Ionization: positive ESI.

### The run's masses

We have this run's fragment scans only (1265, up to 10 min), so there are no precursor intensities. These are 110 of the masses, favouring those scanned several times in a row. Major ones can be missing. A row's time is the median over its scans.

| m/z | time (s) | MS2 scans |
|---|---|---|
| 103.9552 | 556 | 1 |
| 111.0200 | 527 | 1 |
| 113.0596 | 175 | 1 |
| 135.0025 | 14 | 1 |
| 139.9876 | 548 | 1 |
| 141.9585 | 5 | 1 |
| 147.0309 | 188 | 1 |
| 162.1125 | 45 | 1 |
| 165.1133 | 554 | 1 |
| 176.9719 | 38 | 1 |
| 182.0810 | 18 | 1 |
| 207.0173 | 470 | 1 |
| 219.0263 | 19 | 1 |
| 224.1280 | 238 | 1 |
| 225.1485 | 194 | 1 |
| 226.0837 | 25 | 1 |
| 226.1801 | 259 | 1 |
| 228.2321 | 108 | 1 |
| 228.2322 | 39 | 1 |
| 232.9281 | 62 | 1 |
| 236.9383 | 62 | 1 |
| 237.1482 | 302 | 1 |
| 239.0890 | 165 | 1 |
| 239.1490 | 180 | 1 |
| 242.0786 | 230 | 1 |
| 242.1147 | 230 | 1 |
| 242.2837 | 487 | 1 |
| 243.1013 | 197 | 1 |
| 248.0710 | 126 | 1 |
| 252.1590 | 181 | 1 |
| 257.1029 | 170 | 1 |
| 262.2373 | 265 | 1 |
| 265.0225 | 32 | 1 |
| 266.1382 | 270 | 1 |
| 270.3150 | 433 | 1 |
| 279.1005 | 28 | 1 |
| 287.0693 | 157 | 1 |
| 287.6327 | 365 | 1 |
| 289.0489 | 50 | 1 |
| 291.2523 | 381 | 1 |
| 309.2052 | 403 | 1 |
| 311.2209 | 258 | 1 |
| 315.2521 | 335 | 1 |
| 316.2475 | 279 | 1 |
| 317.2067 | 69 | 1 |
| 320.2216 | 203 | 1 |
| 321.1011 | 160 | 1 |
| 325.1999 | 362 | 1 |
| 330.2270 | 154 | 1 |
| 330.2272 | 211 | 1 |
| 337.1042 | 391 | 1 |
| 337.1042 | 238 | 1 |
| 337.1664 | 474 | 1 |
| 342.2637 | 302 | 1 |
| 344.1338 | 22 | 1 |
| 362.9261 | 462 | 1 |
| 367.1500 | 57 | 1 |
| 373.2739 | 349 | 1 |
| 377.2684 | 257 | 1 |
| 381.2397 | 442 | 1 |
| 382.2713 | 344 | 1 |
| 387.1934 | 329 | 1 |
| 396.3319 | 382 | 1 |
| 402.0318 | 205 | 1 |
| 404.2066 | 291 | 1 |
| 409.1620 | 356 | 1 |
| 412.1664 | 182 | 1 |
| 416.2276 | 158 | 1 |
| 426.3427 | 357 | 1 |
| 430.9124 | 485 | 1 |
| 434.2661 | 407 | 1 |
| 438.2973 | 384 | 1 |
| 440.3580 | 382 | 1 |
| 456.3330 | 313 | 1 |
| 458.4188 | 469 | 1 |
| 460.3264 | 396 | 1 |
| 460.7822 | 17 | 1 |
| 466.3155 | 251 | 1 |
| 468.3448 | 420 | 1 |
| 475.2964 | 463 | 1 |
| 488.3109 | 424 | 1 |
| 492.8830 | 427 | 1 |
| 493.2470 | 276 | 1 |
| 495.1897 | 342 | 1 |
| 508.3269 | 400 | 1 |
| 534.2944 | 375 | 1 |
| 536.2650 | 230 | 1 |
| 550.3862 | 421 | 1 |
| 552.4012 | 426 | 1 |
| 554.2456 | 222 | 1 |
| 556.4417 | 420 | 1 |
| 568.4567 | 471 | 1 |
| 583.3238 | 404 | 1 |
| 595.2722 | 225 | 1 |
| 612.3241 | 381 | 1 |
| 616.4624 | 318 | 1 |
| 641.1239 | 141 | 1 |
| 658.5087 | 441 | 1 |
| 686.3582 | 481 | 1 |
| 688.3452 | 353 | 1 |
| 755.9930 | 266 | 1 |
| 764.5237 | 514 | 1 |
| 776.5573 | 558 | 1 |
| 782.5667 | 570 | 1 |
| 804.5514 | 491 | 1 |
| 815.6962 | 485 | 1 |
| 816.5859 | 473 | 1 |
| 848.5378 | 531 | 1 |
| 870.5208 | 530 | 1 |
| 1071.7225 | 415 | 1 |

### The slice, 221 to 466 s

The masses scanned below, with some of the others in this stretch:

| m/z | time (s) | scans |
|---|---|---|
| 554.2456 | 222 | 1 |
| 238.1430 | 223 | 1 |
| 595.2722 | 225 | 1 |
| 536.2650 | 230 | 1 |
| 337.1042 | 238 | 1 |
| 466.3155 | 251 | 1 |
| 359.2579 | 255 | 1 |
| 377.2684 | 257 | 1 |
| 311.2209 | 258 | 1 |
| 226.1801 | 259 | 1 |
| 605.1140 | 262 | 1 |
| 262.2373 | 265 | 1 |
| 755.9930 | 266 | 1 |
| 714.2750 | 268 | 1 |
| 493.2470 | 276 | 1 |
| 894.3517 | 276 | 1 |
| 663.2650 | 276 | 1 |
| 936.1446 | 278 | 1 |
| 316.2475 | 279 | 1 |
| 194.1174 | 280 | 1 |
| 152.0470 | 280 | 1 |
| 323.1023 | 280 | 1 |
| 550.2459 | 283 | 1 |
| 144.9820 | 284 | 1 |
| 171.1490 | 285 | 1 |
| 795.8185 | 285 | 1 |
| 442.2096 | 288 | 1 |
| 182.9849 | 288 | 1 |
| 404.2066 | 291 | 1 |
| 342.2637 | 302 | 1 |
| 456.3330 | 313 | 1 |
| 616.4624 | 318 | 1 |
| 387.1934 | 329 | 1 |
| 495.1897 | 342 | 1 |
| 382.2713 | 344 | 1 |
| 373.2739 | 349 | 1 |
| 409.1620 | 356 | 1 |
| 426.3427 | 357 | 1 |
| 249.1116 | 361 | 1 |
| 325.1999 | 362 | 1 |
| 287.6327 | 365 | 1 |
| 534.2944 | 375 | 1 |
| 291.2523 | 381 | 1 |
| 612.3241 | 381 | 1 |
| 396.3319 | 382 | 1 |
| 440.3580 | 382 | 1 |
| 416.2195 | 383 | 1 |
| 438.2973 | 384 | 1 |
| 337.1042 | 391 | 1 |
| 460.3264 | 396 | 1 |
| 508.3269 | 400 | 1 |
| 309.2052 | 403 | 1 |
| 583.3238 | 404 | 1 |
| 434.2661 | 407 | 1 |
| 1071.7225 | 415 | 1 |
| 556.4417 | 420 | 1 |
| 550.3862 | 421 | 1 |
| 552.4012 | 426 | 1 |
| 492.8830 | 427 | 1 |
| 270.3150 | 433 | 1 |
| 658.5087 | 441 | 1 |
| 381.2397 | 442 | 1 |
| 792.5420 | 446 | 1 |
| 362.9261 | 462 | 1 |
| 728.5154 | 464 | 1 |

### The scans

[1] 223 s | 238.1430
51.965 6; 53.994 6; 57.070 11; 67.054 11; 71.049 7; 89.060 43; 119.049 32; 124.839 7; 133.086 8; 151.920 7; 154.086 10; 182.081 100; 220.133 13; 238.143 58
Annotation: Level 4: C13H19NO3 | [M+H]+.
Fragment ions:
  m/z 57.070 C4H9+
  m/z 67.054 C5H7+
  m/z 71.049 C4H7O+
  m/z 119.049 C8H7O+
  m/z 154.086 C8H12NO2+ loss of C5H8O
  m/z 182.081 C9H12NO3+ loss of C4H8
  m/z 220.133 C13H18NO2+ loss of H2O
  m/z 238.143 precursor

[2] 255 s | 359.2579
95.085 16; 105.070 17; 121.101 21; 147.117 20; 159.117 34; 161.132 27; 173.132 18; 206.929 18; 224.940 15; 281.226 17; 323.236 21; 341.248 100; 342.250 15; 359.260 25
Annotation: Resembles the [M+H-2H2O]+ spectrum of Muricholic acid (CC(CCC(=O)O)C1CCC2C3C(O)C(O)C4CC(O)CCC4(C)C3CCC12C, m/z 373.2737); the precursor differs by -CH2. 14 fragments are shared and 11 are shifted. Ion formula C23H35O3+. Treat the relationship as a lead only.
Fragment ions:
  m/z 95.085 C7H11+
  m/z 105.070 C8H9+
  m/z 121.101 C9H13+
  m/z 147.117 C11H15+
  m/z 159.117 C12H15+
  m/z 161.132 C12H17+
  m/z 173.132 C13H17+
  m/z 323.236 C23H31O+ loss of 2 H2O
  m/z 341.248 C23H33O2+ loss of H2O
  m/z 359.260 precursor

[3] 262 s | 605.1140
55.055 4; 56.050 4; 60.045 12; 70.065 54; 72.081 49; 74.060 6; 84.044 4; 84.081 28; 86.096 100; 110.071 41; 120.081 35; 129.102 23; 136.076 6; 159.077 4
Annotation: By mass alone: 136.076 C8H10NO+, 129.102 C6H13N2O+, 120.081 C8H10N+, 110.071 C5H8N3+, 86.096 C5H12N+, 84.081 C5H10N+, 74.060 C3H8NO+, 72.081 C4H10N+, 70.065 C4H8N+, 60.045 C2H6NO+. Commonly read as 120.081 (phenylalanine immonium), 110.071 (histidine immonium), 86.096 (leucine or isoleucine immonium), though other structures fit. No formula scored well. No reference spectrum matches.

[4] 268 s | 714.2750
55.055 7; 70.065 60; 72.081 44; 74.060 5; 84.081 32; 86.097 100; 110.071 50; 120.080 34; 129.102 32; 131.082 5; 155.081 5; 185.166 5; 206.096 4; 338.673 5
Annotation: By mass alone: 131.082 C5H11N2O2+, 129.102 C6H13N2O+, 120.080 C8H10N+, 110.071 C5H8N3+, 86.097 C5H12N+, 84.081 C5H10N+, 74.060 C3H8NO+, 72.081 C4H10N+, 70.065 C4H8N+, 55.055 C4H7+. Commonly read as 120.080 (phenylalanine immonium), 110.071 (histidine immonium), 86.097 (leucine or isoleucine immonium), though other structures fit. No formula scored well. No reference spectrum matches.

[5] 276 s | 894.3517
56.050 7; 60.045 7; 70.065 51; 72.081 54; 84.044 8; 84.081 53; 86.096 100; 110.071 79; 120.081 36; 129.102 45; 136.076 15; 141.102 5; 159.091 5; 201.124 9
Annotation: By mass alone: 159.091 C10H11N2+, 136.076 C8H10NO+, 129.102 C6H13N2O+, 120.081 C8H10N+, 110.071 C5H8N3+, 86.096 C5H12N+, 84.081 C5H10N+, 84.044 C4H6NO+, 72.081 C4H10N+, 70.065 C4H8N+, 60.045 C2H6NO+. Commonly read as 120.081 (phenylalanine immonium), 110.071 (histidine immonium), 86.096 (leucine or isoleucine immonium), though other structures fit. No formula scored well. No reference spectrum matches.

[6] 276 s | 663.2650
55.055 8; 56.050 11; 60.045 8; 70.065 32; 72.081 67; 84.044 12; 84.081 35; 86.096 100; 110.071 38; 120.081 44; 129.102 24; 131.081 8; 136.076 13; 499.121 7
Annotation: By mass alone: 136.076 C8H10NO+, 131.081 C5H11N2O2+, 129.102 C6H13N2O+, 120.081 C8H10N+, 110.071 C5H8N3+, 86.096 C5H12N+, 84.081 C5H10N+, 84.044 C4H6NO+, 72.081 C4H10N+, 70.065 C4H8N+, 60.045 C2H6NO+. Commonly read as 120.081 (phenylalanine immonium), 110.071 (histidine immonium), 86.096 (leucine or isoleucine immonium), though other structures fit. No formula scored well. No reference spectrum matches.

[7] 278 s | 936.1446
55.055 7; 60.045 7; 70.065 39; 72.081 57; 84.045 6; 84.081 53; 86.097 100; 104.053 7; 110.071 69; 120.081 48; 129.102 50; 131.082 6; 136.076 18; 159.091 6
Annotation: By mass alone: 159.091 C10H11N2+, 136.076 C8H10NO+, 129.102 C6H13N2O+, 120.081 C8H10N+, 110.071 C5H8N3+, 86.097 C5H12N+, 84.081 C5H10N+, 84.045 C4H6NO+, 72.081 C4H10N+, 70.065 C4H8N+, 60.045 C2H6NO+, 55.055 C4H7+. Commonly read as 136.076 (tyrosine immonium), 120.081 (phenylalanine immonium), 110.071 (histidine immonium), though other structures fit. No formula scored well. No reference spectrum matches.

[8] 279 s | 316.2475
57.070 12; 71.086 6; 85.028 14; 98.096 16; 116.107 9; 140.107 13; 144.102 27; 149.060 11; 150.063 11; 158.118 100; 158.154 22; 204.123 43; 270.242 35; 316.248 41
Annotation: Composition C17H34NO4+; not identified further. Class: Carboxylic acids and derivatives.
Fragment ions:
  m/z 57.070 C4H9+
  m/z 71.086 C5H11+
  m/z 85.028 C4H5O2+
  m/z 98.096 C6H12N+
  m/z 116.107 C6H14NO+
  m/z 140.107 C8H14NO+
  m/z 144.102 C7H14NO2+
  m/z 149.060 C9H9O2+
  m/z 158.118 C8H16NO2+
  m/z 158.154 C9H20NO+
  m/z 204.123 C9H18NO4+
  m/z 270.242 C16H32NO2+ loss of CH2O2
  m/z 316.248 precursor

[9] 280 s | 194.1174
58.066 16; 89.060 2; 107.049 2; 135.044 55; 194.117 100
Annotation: Tentatively (4-carboxyphenyl)methyl-trimethylazanium, C[N+](C)(C)Cc1ccc(C(=O)O)cc1 (C11H16NO2, [M]+).
Ranked candidates for C11H16NO2 [M]+:
  (4-carboxyphenyl)methyl-trimethylazanium, C[N+](C)(C)Cc1ccc(C(=O)O)cc1 (58%)
  (3-carboxyphenyl)methyl-trimethylazanium, C[N+](C)(C)Cc1cccc(C(=O)O)c1 (6%)
  not listed (36%)
Fragment ions:
  m/z 58.066 C3H8N+
  m/z 135.044 C8H7O2+ loss of C3H9N
  m/z 194.117 precursor

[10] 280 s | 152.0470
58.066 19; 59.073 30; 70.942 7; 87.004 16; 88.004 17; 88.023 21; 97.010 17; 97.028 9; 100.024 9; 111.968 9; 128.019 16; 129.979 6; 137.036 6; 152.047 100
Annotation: Tentative composition C6H11KNO+. This ion alone may not settle the call.

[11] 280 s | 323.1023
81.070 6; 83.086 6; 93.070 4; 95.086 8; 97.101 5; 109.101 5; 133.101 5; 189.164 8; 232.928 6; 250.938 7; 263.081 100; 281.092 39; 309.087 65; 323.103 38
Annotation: Tentatively COC(=O)c1cc2c([nH]c3ccccc32)c(-c2ccc(CO)o2)n1 (C18H14N2O4, [M+H]+).
Ranked candidates for C18H14N2O4 [M+H]+:
  COC(=O)c1cc2c([nH]c3ccccc32)c(-c2ccc(CO)o2)n1 (62%)
  not listed (38%)
Fragment ions:
  m/z 81.070 C6H9+
  m/z 93.070 C7H9+
  m/z 263.081 C16H11N2O2+ loss of C2H4O2
  m/z 281.092 C16H13N2O3+ loss of C2H2O
  m/z 309.087 C17H13N2O4+ loss of CH2
  m/z 323.103 precursor

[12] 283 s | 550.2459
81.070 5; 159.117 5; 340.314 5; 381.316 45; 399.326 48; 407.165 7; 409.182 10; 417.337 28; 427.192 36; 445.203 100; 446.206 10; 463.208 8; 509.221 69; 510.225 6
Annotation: By mass alone: 159.117 C12H15+, 81.070 C6H9+. No formula scored well. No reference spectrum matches.

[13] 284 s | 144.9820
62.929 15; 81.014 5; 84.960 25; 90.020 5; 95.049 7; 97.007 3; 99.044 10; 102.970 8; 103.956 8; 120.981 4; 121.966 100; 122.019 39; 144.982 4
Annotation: Likely inorganic or metal-containing ion.

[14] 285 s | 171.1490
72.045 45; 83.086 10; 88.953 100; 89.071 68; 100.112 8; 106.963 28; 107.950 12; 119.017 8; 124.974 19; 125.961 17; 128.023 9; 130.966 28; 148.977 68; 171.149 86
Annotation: C9H19N2O+; most likely C9H18N2O as [M+H]+. No structure assigned. Some main peaks are unassigned, so the spectrum may be mixed.

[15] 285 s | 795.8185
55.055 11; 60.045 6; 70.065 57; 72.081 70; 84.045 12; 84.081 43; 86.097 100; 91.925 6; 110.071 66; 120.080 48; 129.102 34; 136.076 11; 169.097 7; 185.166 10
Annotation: By mass alone: 169.097 C8H13N2O2+, 136.076 C8H10NO+, 129.102 C6H13N2O+, 120.080 C8H10N+, 110.071 C5H8N3+, 86.097 C5H12N+, 84.081 C5H10N+, 84.045 C4H6NO+, 72.081 C4H10N+, 70.065 C4H8N+, 60.045 C2H6NO+, 55.055 C4H7+. Commonly read as 120.080 (phenylalanine immonium), 110.071 (histidine immonium), 86.097 (leucine or isoleucine immonium), though other structures fit. No formula scored well. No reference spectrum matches.

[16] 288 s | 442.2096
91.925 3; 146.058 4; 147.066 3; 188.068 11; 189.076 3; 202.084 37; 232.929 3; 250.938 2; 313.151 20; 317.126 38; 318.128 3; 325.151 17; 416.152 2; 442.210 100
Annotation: C25H29N3NaO3+; most likely C25H29N3O3 as [M+Na]+. No structure assigned.
Fragment ions:
  m/z 146.058 C7H9NNaO+
  m/z 188.068 C9H11NNaO2+
  m/z 202.084 C10H13NNaO2+
  m/z 313.151 C16H22N2NaO3+
  m/z 317.126 C18H18N2NaO2+
  m/z 325.151 C17H22N2NaO3+
  m/z 442.210 precursor

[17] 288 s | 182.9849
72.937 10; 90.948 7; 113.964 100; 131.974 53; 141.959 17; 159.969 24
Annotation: Likely inorganic or metal-containing ion.

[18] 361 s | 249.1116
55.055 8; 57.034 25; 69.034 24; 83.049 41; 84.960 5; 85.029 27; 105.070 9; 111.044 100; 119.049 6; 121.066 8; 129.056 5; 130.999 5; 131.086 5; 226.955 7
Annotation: Tentative composition C14H17O4+. This scan alone may not settle the call.
Fragment ions:
  m/z 55.055 C4H7+
  m/z 57.034 C3H5O+
  m/z 69.034 C4H5O+
  m/z 83.049 C5H7O+
  m/z 85.029 C4H5O2+
  m/z 105.070 C8H9+
  m/z 111.044 C6H7O2+
  m/z 119.049 C8H7O+
  m/z 121.066 C8H9O+
  m/z 131.086 C10H11+

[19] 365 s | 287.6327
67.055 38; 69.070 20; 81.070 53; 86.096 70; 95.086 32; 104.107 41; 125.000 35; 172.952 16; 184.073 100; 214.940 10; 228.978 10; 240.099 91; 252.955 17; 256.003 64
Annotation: By mass alone: 86.096 C5H12N+, 81.070 C6H9+, 69.070 C5H9+, 67.055 C5H7+. No formula scored well. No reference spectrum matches.

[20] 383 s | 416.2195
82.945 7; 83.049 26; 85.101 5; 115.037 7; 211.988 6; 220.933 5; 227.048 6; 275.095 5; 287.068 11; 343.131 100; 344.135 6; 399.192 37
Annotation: Precursor loses NH3 to 399.192. By mass alone: 85.101 C6H13+, 83.049 C5H7O+. Formula candidates: C25H31NNaO3+, score 0.13. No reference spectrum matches.

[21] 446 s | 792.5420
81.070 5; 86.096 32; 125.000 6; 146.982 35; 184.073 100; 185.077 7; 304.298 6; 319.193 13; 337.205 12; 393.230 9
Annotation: By mass alone: 86.096 C5H12N+, 81.070 C6H9+. No formula scored well. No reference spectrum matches.

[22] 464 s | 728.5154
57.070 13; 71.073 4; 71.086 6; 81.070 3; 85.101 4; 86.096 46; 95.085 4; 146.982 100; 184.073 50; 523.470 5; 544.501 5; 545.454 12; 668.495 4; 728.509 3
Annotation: C38H76NNaO8P+; most likely C38H76NO8P as [M+Na]+. No structure assigned.
Fragment ions:
  m/z 57.070 C4H9+
  m/z 71.086 C5H11+
  m/z 85.101 C6H13+
  m/z 86.096 C5H12N+
  m/z 146.982 C2H5NaO4P+

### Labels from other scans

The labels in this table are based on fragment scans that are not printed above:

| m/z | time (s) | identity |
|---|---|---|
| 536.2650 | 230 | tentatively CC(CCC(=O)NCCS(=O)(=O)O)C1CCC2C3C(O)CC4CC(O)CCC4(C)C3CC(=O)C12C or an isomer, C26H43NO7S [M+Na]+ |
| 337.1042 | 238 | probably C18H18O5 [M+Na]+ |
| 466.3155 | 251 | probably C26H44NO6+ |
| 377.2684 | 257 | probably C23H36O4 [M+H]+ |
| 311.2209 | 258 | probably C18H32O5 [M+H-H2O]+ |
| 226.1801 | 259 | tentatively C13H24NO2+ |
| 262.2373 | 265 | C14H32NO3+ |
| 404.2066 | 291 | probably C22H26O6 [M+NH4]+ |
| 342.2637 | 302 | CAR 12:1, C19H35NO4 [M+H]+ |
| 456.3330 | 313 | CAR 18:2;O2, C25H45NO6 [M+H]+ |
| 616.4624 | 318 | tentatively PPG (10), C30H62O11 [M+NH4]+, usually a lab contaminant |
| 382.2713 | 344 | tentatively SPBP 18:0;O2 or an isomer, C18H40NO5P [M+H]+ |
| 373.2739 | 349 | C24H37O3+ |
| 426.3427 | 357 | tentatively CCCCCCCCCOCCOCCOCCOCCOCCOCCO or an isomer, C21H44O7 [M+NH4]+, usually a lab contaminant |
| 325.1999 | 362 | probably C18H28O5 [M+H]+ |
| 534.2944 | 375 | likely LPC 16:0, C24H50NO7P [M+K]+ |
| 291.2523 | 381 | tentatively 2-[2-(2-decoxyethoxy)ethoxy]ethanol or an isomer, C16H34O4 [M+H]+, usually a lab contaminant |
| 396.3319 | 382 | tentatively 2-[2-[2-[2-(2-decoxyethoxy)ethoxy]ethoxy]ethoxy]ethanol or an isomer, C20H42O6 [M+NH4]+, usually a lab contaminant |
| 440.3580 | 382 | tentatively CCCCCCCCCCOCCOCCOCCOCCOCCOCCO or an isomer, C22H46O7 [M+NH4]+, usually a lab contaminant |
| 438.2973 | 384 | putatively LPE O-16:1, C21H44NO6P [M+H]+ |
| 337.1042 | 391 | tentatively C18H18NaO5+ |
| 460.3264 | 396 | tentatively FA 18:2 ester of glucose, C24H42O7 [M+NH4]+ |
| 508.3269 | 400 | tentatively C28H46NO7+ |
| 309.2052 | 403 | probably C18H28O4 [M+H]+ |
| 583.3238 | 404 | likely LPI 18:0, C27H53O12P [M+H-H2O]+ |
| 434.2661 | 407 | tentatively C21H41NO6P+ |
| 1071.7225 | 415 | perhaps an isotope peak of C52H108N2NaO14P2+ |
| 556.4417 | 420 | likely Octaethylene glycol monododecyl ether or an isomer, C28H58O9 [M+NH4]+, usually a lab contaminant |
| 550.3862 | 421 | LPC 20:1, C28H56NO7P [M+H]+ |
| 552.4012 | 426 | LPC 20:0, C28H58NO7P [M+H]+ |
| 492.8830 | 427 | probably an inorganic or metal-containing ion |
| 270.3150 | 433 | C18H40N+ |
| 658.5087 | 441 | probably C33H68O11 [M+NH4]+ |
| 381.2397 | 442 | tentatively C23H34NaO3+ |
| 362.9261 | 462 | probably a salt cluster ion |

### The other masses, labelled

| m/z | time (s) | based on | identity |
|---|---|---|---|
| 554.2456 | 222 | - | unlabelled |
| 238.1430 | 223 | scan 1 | probably C13H19NO3 [M+H]+ |
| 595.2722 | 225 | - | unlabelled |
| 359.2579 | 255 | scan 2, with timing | probably [M+H-H2O]+ of the molecule that gives 377.2684 (C23H36O4) |
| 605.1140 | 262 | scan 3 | unlabelled |
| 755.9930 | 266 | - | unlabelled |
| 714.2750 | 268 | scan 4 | unlabelled |
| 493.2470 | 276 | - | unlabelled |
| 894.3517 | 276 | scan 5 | unlabelled |
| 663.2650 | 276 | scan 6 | unlabelled |
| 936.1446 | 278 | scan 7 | unlabelled |
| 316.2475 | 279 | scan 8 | C17H34NO4+ |
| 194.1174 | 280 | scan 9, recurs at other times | tentatively (4-carboxyphenyl)methyl-trimethylazanium, C11H16NO2 [M]+, usually a lab contaminant (perhaps background, or a peak's tail) |
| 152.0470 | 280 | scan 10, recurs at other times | tentatively C6H11KNO+ (perhaps background, or a peak's tail) |
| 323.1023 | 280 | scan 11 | tentatively COC(=O)c1cc2c([nH]c3ccccc32)c(-c2ccc(CO)o2)n1, C18H14N2O4 [M+H]+ |
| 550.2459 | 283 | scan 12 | unlabelled |
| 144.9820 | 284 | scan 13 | probably an inorganic or metal-containing ion |
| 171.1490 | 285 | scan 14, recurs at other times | probably C9H18N2O [M+H]+ (the spectrum may be mixed) (perhaps background, or a peak's tail) |
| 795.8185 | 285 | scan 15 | unlabelled |
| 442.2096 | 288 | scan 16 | probably C25H29N3O3 [M+Na]+ |
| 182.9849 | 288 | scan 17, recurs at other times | probably an inorganic or metal-containing ion (perhaps background, or a peak's tail) |
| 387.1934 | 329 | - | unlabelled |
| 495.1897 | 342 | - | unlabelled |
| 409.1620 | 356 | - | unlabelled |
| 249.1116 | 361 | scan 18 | tentatively C14H17O4+ |
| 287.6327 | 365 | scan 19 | unlabelled |
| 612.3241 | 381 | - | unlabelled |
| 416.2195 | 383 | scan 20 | unlabelled |
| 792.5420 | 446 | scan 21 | unlabelled |
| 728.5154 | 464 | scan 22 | probably C38H76NO8P [M+Na]+ |

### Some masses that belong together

- At 257 s, 2 masses probably come from one molecule, C23H36O4: 377.2684 [M+H]+ and 359.2579 [M+H-H2O]+.